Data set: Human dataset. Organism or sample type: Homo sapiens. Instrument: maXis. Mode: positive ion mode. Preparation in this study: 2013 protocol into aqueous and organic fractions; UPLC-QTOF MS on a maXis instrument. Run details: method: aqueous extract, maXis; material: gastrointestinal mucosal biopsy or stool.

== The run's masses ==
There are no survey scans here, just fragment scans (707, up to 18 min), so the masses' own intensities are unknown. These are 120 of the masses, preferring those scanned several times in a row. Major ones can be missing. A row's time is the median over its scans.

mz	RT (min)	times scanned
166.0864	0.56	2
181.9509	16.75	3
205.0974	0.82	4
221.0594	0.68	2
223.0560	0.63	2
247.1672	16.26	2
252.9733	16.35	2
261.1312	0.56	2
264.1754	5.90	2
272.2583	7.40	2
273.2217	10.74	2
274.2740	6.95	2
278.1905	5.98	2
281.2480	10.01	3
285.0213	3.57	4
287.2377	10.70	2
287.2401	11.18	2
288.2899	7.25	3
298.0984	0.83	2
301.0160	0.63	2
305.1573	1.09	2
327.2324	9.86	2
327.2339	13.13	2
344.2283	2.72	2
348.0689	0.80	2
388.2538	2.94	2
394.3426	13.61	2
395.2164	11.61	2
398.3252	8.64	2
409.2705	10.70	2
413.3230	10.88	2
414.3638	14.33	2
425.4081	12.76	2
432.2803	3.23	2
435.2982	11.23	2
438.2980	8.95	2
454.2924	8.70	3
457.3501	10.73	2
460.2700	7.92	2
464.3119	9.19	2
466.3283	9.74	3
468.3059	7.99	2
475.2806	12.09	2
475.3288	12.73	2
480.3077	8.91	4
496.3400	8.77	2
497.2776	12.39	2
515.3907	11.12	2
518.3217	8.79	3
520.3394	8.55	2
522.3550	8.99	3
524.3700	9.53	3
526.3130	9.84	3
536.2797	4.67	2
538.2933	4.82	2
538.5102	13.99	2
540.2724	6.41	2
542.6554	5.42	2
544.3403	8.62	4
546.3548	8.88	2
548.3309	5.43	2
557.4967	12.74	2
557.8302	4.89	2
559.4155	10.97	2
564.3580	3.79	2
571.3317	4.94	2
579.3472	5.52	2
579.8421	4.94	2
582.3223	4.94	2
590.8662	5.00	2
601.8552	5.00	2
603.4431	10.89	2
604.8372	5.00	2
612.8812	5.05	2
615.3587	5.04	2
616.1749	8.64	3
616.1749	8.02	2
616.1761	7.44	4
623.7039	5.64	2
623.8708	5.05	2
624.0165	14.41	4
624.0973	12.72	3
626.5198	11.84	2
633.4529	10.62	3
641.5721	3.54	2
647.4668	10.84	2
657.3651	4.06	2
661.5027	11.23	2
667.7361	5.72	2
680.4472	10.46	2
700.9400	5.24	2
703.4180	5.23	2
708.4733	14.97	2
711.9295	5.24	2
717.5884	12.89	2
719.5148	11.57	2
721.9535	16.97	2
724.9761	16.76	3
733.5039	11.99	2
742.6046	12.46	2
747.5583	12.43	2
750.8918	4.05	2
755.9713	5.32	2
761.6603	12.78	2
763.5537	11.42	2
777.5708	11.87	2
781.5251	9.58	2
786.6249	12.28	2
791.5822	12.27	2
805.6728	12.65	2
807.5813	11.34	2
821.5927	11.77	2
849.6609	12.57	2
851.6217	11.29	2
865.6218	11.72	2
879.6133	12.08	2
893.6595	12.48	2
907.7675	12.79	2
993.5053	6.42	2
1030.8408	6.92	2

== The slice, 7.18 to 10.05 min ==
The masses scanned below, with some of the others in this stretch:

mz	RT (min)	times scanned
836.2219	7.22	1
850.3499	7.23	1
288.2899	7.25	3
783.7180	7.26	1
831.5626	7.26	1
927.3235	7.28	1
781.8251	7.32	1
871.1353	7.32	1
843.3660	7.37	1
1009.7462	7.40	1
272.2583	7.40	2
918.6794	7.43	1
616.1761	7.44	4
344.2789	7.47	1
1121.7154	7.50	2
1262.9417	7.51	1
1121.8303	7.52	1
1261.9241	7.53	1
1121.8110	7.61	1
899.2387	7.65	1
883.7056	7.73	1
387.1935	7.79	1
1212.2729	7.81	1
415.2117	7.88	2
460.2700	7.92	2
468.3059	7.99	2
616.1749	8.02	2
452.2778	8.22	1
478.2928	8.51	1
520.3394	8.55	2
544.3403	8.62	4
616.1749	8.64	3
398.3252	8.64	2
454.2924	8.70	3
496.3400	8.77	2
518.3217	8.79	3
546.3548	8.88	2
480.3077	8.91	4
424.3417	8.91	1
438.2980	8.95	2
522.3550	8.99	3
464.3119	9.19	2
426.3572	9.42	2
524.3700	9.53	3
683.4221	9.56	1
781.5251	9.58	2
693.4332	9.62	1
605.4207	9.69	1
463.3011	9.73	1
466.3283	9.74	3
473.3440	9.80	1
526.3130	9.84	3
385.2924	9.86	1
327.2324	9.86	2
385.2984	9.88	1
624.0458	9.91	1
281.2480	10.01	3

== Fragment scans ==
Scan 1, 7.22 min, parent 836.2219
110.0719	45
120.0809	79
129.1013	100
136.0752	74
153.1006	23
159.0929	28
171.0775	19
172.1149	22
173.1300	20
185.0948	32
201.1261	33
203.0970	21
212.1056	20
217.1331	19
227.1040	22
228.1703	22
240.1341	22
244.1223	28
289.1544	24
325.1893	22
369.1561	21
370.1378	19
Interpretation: Fragments with one fitting formula: 120.0809 C8H10N+. Often a marker: 120.0809 (phenylalanine immonium); isomers are possible.

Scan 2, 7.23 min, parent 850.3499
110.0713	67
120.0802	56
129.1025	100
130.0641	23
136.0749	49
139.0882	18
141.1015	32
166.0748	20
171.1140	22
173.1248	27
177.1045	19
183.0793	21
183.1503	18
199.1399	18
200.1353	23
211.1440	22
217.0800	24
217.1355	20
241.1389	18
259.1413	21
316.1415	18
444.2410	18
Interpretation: Fragments with one fitting formula: 120.0802 C8H10N+. Often a marker: 120.0802 (phenylalanine immonium); isomers are possible.

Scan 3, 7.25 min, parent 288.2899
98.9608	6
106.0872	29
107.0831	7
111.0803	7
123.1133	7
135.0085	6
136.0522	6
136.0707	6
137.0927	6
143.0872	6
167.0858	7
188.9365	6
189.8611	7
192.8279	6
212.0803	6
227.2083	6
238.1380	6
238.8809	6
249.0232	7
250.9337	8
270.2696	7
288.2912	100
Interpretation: Best ion formula, uncertain: C17H38NO2+.

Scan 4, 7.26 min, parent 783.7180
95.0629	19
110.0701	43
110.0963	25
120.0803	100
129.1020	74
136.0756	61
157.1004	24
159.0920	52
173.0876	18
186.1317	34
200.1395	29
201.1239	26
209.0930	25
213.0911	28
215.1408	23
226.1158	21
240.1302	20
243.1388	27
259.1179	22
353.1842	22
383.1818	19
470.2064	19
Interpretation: Fragments with one fitting formula: 120.0803 C8H10N+, 110.0963 C7H12N+. Often a marker: 120.0803 (phenylalanine immonium); isomers are possible.

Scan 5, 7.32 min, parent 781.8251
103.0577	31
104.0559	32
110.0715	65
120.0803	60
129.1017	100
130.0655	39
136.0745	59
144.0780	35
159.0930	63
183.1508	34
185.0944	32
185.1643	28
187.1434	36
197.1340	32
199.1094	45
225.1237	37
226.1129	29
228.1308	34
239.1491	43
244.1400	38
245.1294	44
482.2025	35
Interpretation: Fragments with one fitting formula: 130.0655 C9H8N+, 120.0803 C8H10N+. Often a marker: 130.0655 (indole methylene), 120.0803 (phenylalanine immonium); isomers are possible.

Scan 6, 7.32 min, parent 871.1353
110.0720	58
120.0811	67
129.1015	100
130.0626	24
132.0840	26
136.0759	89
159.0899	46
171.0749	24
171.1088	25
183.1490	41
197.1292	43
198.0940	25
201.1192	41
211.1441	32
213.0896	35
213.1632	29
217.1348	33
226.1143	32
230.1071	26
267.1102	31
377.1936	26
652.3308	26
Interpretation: Fragments with one fitting formula: 120.0811 C8H10N+. Often a marker: 120.0811 (phenylalanine immonium); isomers are possible.

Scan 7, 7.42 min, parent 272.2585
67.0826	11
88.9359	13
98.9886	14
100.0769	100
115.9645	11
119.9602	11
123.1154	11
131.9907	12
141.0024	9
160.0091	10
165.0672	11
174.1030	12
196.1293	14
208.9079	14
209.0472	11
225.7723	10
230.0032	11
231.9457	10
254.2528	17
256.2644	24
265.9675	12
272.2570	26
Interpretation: Best ion formula, uncertain: C16H34NO2+. Much of the strong signal is not assigned to this ion.

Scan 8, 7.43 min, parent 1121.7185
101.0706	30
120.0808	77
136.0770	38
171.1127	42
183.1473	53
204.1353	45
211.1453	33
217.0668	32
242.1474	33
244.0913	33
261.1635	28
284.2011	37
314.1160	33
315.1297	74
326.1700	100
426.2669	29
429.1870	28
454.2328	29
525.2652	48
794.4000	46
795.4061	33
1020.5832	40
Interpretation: Fragments with one fitting formula: 120.0808 C8H10N+, 101.0706 C4H9N2O+. Often a marker: 120.0808 (phenylalanine immonium); isomers are possible.

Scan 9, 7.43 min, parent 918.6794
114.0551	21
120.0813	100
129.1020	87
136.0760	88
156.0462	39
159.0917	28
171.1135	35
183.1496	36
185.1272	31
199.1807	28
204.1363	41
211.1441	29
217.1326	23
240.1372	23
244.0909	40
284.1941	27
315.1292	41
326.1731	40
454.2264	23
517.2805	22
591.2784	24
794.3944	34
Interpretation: Fragments with one fitting formula: 120.0813 C8H10N+, 114.0551 C5H8NO2+. Often a marker: 120.0813 (phenylalanine immonium); isomers are possible.

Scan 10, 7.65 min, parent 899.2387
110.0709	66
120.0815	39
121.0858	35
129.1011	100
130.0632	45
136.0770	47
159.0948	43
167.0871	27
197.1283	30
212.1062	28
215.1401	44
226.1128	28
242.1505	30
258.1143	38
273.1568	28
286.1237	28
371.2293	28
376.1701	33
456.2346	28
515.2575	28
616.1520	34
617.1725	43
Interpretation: Fragments with one fitting formula: 121.0858 C5H13O3+, 120.0815 C8H10N+. Often a marker: 120.0815 (phenylalanine immonium); isomers are possible.

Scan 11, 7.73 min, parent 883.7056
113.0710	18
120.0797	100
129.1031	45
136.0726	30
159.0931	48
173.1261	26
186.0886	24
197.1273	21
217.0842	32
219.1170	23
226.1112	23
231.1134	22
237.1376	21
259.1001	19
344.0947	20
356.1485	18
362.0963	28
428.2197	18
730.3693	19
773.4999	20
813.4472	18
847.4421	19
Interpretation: Fragments with one fitting formula: 129.1031 C6H13N2O+, 113.0710 C5H9N2O+.

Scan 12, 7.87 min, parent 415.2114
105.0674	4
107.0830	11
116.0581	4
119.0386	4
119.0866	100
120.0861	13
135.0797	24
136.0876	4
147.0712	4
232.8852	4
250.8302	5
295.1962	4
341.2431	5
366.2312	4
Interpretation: C24H31O6+; most likely C24H30O6 as [M+H]+. No structure assigned. Confidence 0.80.
Fragment ions:
- m/z 119.0866 C9H11+
- m/z 135.0797 C9H11O+

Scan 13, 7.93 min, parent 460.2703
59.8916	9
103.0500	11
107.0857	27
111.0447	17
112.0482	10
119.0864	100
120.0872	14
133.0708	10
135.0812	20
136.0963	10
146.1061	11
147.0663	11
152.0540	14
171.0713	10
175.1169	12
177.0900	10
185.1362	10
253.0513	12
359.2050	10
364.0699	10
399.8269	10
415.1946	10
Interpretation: Best ion formula, uncertain: C26H38NO6+. Confidence 0.57.
Fragment ions:
- m/z 107.0857 C8H11+
- m/z 111.0447 C6H7O2+
- m/z 119.0864 C9H11+
- m/z 135.0812 C9H11O+
- m/z 136.0963 C5H14NO3+
- m/z 152.0540 C4H10NO5+
- m/z 177.0900 C11H13O2+

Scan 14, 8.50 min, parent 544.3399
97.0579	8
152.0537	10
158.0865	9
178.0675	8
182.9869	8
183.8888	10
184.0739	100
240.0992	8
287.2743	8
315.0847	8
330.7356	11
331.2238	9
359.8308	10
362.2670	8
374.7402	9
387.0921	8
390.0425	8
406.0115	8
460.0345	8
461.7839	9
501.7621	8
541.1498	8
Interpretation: C28H51NO7P+; most likely C28H50NO7P as [M+H]+. No structure assigned. Confidence 0.78. Likely class: Glycerophospholipids.
Fragment ions:
- m/z 287.2743 C21H35+
- m/z 331.2238 C21H31O3+
- m/z 362.2670 C22H36NO3+

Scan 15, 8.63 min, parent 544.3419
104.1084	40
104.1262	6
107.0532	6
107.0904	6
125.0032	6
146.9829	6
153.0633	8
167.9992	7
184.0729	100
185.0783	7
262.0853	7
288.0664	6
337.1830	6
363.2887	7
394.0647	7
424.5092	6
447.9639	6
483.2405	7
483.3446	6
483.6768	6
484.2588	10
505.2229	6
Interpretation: A weak lead: LPC 20:4, C28H50NO7P, [M+H]+. Confidence 0.56.
Fragment ions:
- m/z 146.9829 C4H4O4P+
- m/z 184.0729 C5H15NO4P+
- m/z 363.2887 C23H39O3+

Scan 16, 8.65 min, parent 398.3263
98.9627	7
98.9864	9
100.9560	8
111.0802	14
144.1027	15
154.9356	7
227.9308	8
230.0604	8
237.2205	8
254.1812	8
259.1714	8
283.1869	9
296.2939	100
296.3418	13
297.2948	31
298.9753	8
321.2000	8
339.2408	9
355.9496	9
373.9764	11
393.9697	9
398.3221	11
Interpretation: Best ion formula, uncertain: C23H44NO4+. Confidence 0.66.
Fragment ions:
- m/z 111.0802 C7H11O+
- m/z 144.1027 C7H14NO2+
- m/z 237.2205 C16H29O+
- m/z 296.2939 C19H38NO+
- m/z 398.3221 C23H44NO4+ (precursor)

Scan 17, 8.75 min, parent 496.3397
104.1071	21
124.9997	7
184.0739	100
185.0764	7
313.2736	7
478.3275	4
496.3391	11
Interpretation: LPC 16:0, C24H50NO7P, [M+H]+; lysophosphatidylcholine by its class-specific fragments.
Fragment ions:
- m/z 104.1071 C5H14NO+
- m/z 124.9997 C2H6O4P+
- m/z 313.2736 C19H37O3+
- m/z 478.3275 C24H49NO6P+ (loss of H2O)
- m/z 496.3391 C24H51NO7P+ (precursor)

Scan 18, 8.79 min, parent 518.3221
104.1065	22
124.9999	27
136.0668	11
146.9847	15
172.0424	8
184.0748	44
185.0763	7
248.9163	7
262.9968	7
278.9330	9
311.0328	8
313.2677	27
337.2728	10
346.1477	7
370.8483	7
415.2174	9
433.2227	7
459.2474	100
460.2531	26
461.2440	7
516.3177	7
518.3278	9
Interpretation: Elutes with scan 17, and the two masses fit one molecule, C24H50NO7P, as [M+H]+ there and [M+Na]+ here. Likely the lipid LPC 16:0 (C24H50NO7P, [M+Na]+). Confidence 0.74.
Fragment ions:
- m/z 104.1065 C5H14NO+
- m/z 146.9847 C4H4O4P+
- m/z 184.0748 C12H10NO+
- m/z 415.2174 C19H37NaO6P+
- m/z 459.2474 C21H41NaO7P+ (loss of C3H9N)

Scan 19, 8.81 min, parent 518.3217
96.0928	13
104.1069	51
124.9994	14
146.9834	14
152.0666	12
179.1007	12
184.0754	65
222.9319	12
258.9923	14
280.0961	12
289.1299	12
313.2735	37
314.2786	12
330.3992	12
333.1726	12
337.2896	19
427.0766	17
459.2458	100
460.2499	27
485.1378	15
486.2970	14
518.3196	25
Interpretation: Comes out with scan 17, and together they fit one molecule, C24H50NO7P, as [M+H]+ there and [M+Na]+ here. Likely the lipid LPC 16:0 (C24H50NO7P, [M+Na]+). Confidence 0.74.
Fragment ions:
- m/z 104.1069 C5H14NO+
- m/z 146.9834 C4H4O4P+
- m/z 152.0666 C6H11NNaO2+
- m/z 184.0754 C12H10NO+
- m/z 313.2735 C19H37O3+
- m/z 459.2458 C21H41NaO7P+ (loss of C3H9N)
- m/z 486.2970 C23H46NNaO6P+ (loss of CH4O)
- m/z 518.3196 C24H50NNaO7P+ (precursor)

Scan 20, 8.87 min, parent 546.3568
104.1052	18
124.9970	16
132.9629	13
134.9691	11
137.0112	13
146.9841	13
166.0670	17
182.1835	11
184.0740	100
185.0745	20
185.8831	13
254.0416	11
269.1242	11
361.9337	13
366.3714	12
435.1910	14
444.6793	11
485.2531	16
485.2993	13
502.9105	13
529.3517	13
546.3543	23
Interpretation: Composition C28H53NO7P+; not identified further. This scan alone may not settle the call. Much of the strong signal is not assigned to this ion.

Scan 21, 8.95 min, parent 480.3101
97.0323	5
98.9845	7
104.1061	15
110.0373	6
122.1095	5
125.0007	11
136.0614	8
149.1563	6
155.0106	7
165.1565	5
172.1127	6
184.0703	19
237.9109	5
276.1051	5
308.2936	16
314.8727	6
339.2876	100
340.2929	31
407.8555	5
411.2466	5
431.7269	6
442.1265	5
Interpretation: Best ion formula, uncertain: C23H47NO7P+. Confidence 0.86. Likely class: Glycerophospholipids.
Fragment ions:
- m/z 98.9845 H4O4P+
- m/z 104.1061 C5H14NO+
- m/z 125.0007 C2H6O4P+
- m/z 136.0614 C4H10NO4+
- m/z 155.0106 C3H8O5P+
- m/z 172.1127 C12H14N+
- m/z 308.2936 C20H38NO+
- m/z 339.2876 C21H39O3+
- m/z 411.2466 C19H40O7P+ (loss of C4H7N)

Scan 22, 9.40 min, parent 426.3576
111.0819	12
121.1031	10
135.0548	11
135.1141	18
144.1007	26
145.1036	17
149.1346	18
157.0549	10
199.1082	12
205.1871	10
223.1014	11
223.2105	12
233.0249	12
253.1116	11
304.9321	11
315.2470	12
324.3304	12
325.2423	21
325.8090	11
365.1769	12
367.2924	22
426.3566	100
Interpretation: Composition C25H48NO4+; not identified further. This scan alone may not settle the call. Much of the strong signal is not assigned to this ion.

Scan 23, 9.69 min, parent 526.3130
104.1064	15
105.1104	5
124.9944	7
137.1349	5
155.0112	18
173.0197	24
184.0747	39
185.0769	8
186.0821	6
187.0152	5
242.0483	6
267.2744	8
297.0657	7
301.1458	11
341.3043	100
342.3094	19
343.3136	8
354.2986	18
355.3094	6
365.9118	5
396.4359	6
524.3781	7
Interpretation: A weak lead: LPS 18:0, C24H48NO9P, [M+H]+. Confidence 0.55.
Fragment ions:
- m/z 104.1064 C5H14NO+
- m/z 173.0197 C3H10O6P+
- m/z 184.0747 C12H10NO+
- m/z 187.0152 C7H8O4P+
- m/z 341.3043 C21H41O3+
- m/z 354.2986 C21H40NO3+

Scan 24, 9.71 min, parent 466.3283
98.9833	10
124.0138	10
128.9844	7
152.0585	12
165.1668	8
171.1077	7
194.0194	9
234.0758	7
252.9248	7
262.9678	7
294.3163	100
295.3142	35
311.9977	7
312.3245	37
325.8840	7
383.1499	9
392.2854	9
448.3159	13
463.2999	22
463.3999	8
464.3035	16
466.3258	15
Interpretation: Likely the lipid LPE O-18:1 (C23H48NO6P, [M+H]+). Confidence 0.74.
Fragment ions:
- m/z 98.9833 H4O4P+
- m/z 194.0194 C5H9NO5P+
- m/z 294.3163 C20H40N+
- m/z 312.3245 C20H42NO+
- m/z 448.3159 C23H47NO5P+ (loss of H2O)
- m/z 466.3258 C23H49NO6P+ (precursor)

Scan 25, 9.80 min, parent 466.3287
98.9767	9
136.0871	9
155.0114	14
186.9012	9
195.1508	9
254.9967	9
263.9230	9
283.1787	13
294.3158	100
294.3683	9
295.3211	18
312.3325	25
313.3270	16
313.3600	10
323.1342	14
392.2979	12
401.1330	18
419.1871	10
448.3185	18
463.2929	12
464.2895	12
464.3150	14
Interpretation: Best ion formula, uncertain: C23H49NO6P+.

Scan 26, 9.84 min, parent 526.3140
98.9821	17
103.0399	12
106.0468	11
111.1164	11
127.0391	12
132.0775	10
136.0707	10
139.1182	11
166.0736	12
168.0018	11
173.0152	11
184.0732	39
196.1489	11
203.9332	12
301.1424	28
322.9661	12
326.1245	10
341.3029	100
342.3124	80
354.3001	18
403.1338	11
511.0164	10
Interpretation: Likely the lipid LPS 18:0 (C24H48NO9P, [M+H]+). Confidence 0.74.
Fragment ions:
- m/z 103.0399 C4H7O3+
- m/z 111.1164 C8H15+
- m/z 127.0391 C6H7O3+
- m/z 184.0732 C5H15NO4P+
- m/z 301.1424 C11H26O7P+
- m/z 341.3029 C21H41O3+
- m/z 354.3001 C21H40NO3+

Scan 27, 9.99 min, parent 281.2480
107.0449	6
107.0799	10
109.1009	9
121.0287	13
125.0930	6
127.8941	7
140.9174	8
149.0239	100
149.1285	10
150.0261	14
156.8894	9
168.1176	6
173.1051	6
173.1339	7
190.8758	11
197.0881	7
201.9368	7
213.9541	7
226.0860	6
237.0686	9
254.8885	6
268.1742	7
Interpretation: Best ion formula, uncertain: C18H33O2+. This scan alone may not settle the call. Much of the strong signal is not assigned to this ion.

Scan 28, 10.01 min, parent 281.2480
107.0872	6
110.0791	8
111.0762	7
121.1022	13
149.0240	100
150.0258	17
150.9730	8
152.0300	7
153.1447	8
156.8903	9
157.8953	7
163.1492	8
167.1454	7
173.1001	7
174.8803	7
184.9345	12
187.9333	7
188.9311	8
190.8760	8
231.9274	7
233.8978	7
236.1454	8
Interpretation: Best ion formula, uncertain: C18H33O2+. This scan alone may not settle the call. Much of the strong signal is not assigned to this ion.

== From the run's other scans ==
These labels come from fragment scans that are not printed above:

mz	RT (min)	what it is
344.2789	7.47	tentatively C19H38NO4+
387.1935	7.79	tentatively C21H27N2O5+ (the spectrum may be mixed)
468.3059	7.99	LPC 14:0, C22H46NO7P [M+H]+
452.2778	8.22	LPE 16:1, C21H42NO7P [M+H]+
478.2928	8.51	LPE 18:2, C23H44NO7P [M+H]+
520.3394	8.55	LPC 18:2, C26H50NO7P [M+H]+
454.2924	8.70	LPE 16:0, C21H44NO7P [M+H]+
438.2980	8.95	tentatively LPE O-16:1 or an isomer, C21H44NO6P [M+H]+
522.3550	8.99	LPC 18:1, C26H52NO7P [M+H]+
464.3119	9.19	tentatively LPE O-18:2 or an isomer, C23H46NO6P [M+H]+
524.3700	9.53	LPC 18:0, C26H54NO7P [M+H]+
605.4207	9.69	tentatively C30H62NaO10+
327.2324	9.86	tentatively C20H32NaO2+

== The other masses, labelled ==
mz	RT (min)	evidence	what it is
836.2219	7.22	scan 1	unknown
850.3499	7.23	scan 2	unknown
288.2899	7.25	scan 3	tentatively C17H38NO2+
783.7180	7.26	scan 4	unknown
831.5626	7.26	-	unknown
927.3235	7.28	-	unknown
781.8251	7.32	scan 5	unknown
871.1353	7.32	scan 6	unknown
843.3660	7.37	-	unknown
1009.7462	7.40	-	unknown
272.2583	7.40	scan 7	tentatively C16H34NO2+ (the spectrum may be mixed)
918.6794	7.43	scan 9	unknown
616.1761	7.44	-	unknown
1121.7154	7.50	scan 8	unknown
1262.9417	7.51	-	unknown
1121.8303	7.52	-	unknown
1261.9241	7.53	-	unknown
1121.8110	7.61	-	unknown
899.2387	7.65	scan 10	unknown
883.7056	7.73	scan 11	unknown
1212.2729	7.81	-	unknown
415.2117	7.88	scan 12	probably C24H30O6 [M+H]+
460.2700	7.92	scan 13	tentatively C26H38NO6+
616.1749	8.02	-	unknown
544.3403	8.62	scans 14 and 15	tentatively LPC 20:4, C28H50NO7P [M+H]+
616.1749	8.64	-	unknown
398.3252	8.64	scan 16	tentatively C23H44NO4+
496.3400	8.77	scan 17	LPC 16:0, C24H50NO7P [M+H]+
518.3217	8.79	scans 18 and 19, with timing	probably [M+Na]+ of the molecule that gives 496.3400 (LPC 16:0)
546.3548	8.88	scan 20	probably C28H53NO7P+ (the spectrum may be mixed)
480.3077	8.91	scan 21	tentatively C23H47NO7P+
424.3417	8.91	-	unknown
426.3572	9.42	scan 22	probably C25H48NO4+ (the spectrum may be mixed)
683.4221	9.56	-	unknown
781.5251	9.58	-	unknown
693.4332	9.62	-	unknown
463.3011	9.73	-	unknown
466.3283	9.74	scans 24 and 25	likely LPE O-18:1, C23H48NO6P [M+H]+
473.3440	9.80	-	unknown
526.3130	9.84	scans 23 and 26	likely LPS 18:0, C24H48NO9P [M+H]+
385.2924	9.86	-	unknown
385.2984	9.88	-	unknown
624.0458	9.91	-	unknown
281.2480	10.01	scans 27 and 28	tentatively C18H33O2+ (the spectrum may be mixed)

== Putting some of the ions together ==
- At 8.77 min, 2 masses probably come from one molecule, LPC 16:0 (C24H50NO7P): 496.3400 [M+H]+ and 518.3217 [M+Na]+.